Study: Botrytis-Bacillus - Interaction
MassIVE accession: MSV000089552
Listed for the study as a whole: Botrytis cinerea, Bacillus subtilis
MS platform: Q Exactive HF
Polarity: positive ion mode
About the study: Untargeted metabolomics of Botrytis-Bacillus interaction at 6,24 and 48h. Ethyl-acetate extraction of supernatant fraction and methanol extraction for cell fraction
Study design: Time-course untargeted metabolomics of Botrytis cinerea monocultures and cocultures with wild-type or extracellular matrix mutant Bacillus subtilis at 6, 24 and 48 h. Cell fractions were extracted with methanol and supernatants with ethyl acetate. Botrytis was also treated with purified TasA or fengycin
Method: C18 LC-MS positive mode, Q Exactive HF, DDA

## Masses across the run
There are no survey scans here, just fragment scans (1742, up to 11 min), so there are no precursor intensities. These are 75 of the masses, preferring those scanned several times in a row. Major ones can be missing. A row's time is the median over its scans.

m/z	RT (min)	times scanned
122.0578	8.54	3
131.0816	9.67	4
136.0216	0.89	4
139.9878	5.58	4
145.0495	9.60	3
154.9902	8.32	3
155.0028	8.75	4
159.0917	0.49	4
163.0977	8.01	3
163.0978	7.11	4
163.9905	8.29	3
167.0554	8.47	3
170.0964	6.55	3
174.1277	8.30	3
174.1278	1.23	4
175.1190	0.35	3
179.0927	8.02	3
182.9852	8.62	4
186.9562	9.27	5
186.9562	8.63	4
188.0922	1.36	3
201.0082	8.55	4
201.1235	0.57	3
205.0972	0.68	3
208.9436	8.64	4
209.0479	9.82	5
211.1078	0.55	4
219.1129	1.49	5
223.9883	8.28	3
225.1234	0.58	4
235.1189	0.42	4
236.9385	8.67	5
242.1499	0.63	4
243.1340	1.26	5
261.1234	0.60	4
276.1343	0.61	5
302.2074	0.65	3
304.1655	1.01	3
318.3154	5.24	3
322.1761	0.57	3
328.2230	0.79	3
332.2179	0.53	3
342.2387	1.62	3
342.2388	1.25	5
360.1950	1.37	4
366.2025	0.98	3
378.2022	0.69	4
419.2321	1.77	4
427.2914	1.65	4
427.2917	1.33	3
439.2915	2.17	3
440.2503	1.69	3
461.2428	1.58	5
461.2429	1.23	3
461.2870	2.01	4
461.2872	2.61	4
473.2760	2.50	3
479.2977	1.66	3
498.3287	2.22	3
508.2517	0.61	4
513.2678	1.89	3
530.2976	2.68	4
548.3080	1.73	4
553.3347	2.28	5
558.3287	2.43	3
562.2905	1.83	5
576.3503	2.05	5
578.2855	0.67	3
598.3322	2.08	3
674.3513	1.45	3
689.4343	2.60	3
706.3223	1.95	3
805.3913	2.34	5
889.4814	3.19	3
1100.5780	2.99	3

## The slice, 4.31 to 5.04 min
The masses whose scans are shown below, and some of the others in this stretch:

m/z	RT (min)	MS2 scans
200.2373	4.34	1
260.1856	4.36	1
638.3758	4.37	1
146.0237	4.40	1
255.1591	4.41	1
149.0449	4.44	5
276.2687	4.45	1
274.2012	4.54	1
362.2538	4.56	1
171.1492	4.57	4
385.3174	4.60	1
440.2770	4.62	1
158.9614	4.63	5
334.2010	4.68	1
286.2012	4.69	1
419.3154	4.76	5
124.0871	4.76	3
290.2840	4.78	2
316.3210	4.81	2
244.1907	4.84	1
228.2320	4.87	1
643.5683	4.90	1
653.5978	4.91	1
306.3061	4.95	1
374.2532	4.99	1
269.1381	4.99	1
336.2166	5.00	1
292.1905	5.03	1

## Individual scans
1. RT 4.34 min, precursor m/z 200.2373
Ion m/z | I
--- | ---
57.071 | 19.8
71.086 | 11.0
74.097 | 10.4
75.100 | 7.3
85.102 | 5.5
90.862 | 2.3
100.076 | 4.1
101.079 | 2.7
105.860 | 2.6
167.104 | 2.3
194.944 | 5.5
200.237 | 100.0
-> The ion is C13H30N+. A better scan would help confirm this.
Assigned peaks: 57.071 = C4H9+; 71.086 = C5H11+; 74.097 = C4H12N+; 85.102 = C6H13+; 200.237 = C13H30N+ precursor

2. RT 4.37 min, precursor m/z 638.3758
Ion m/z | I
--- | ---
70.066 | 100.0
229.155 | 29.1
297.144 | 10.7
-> By mass alone: 70.066 C4H8N+. Formula: undetermined. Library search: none.

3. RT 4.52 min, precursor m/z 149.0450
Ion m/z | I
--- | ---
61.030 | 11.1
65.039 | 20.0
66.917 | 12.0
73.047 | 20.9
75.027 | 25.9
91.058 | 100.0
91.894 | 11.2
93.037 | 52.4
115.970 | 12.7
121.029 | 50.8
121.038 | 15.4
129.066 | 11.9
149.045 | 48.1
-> Formula: undetermined. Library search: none.

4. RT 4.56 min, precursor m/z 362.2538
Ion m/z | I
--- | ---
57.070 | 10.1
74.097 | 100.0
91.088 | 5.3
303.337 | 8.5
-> Best ion formula, uncertain: C18H36NO6+.
Assigned peaks: 57.070 = C4H9+; 74.097 = C4H12N+

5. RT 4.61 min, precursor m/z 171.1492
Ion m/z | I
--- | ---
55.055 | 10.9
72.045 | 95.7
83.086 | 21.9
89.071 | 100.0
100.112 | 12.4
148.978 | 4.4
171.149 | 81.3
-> Likely formula C9H18N2O ([M+H]+, ion C9H19N2O+).
Ranked candidates for C9H18N2O [M+H]+: 3-Cyclohexyl-1,1-dimethylurea, CN(C)C(=O)NC1CCCCC1, p=28%; not listed, p=72%
Assigned peaks: 55.055 = C4H7+; 72.045 = C3H6NO+ (loss of C6H13N); 83.086 = C6H11+ (loss of C3H8N2O); 89.071 = C3H9N2O+ (loss of C6H10); 100.112 = C6H14N+ (loss of C3H5NO); 171.149 = C9H19N2O+ precursor

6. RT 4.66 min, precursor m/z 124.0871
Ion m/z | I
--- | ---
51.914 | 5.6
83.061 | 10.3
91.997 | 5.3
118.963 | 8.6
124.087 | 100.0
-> The ion is C6H10N3+.

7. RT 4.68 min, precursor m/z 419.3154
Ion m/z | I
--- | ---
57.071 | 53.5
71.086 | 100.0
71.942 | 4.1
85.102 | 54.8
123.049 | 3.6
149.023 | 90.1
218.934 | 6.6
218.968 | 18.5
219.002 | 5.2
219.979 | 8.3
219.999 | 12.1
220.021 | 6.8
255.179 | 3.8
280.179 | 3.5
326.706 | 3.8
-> Likely formula C26H42O4 ([M+H]+, ion C26H43O4+).
Assigned peaks: 57.071 = C4H9+; 71.086 = C5H11+; 85.102 = C6H13+; 149.023 = C8H5O3+

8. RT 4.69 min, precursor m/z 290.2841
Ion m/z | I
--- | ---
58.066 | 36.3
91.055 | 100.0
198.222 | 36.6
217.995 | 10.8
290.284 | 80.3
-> [M]+ of C20H36N; probably benzyl-dimethyl-undecylazanium, CCCCCCCCCCC[N+](C)(C)Cc1ccccc1 or a near isomer.
Assigned peaks: 58.066 = C3H8N+; 91.055 = C7H7+; 198.222 = C13H28N+ (loss of C7H8); 290.284 = C20H36N+ precursor

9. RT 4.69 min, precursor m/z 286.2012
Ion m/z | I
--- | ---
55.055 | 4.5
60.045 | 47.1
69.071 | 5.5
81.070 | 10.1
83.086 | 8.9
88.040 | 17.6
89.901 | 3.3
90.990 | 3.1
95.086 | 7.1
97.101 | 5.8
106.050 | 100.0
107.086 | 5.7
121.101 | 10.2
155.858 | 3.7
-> The ion is C15H28NO4+.
Assigned peaks: 55.055 = C4H7+; 60.045 = C2H6NO+; 69.071 = C5H9+; 81.070 = C6H9+; 83.086 = C6H11+; 88.040 = C3H6NO2+; 95.086 = C7H11+; 97.101 = C7H13+; 106.050 = C3H8NO3+; 107.086 = C8H11+; 121.101 = C9H13+

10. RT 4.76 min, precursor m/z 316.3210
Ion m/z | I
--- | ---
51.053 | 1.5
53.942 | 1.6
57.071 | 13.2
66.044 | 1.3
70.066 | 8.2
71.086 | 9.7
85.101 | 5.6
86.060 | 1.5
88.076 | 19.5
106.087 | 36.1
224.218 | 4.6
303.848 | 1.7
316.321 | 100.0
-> The ion is C19H42NO2+.
Assigned peaks: 57.071 = C4H9+; 71.086 = C5H11+; 85.101 = C6H13+; 316.321 = C19H42NO2+ precursor

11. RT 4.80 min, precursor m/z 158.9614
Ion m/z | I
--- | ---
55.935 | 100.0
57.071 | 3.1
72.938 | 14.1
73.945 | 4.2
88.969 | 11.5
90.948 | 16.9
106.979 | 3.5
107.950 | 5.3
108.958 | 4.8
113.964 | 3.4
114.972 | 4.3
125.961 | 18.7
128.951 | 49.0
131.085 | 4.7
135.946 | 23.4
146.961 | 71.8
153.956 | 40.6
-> Likely salt cluster ion.

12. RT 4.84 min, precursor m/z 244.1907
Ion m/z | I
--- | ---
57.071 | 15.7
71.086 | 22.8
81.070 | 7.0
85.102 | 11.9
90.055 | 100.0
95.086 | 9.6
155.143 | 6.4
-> Likely formula C13H25NO3 ([M+H]+, ion C13H26NO3+).
Ranked candidates for C13H25NO3 [M+H]+: Ala-C10:0, CCCCCCCCCC(=O)NC(C)C(=O)O, p=24%; not listed, p=76%
Assigned peaks: 57.071 = C4H9+; 71.086 = C5H11+; 81.070 = C6H9+; 85.102 = C6H13+; 90.055 = C3H8NO2+; 95.086 = C7H11+; 155.143 = C10H19O+ (loss of C3H7NO2)

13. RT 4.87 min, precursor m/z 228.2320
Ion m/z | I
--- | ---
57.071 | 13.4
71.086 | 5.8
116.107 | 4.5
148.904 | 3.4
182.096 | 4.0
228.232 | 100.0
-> Likely formula C14H29NO ([M+H]+, ion C14H30NO+).
Ranked candidates for C14H29NO [M+H]+: Tetradecanamide, CCCCCCCCCCCCCC(N)=O, p=44%; NN-Dimethyllauramide, CCCCCCCCCCCC(=O)N(C)C, p=7%; not listed, p=49%
Assigned peaks: 57.071 = C4H9+; 71.086 = C5H11+; 116.107 = C6H14NO+; 228.232 = C14H30NO+ precursor

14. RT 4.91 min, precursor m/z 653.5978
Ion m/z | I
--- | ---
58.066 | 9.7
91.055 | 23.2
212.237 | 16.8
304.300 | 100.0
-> Formula candidates: C43H77N2O2+ 0.76. If right, neutral C43H76N2O2, [M+H]+. Assuming C43H77N2O2+: assigned ions: 304.300 C21H38N+, 212.237 C14H30N+, 91.055 C7H7+, 58.066 C3H8N+. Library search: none.

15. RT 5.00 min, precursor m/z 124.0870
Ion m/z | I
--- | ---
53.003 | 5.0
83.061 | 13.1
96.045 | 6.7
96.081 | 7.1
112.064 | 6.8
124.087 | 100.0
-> The ion is C6H10N3+.

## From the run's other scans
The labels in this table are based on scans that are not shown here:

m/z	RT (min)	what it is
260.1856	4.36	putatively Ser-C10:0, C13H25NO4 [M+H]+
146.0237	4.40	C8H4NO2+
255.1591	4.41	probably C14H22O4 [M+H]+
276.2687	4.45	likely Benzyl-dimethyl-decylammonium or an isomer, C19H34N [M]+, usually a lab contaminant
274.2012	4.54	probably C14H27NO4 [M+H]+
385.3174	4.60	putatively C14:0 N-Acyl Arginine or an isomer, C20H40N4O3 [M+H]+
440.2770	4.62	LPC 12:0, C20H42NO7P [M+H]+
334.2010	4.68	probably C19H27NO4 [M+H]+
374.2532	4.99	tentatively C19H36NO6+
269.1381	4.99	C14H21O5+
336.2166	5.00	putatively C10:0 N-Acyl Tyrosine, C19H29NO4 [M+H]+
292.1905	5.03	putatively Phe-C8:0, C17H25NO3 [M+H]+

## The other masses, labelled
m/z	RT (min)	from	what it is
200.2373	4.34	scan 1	probably C13H30N+
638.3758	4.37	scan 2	no label
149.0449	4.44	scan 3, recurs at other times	no label (perhaps background, or a peak's tail)
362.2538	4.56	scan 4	tentatively C18H36NO6+
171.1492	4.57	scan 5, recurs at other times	probably C9H18N2O [M+H]+ (perhaps background, or a peak's tail)
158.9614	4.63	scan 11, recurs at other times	probably a salt cluster ion (perhaps background, or a peak's tail)
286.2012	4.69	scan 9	C15H28NO4+
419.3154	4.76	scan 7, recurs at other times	probably C26H42O4 [M+H]+ (perhaps background, or a peak's tail)
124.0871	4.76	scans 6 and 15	probably C6H10N3+
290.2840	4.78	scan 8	likely benzyl-dimethyl-undecylazanium or an isomer, C20H36N [M]+, usually a lab contaminant
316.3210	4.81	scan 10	C19H42NO2+
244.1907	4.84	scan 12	probably C13H25NO3 [M+H]+
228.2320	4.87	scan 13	probably C14H29NO [M+H]+
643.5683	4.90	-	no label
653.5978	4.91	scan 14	no label
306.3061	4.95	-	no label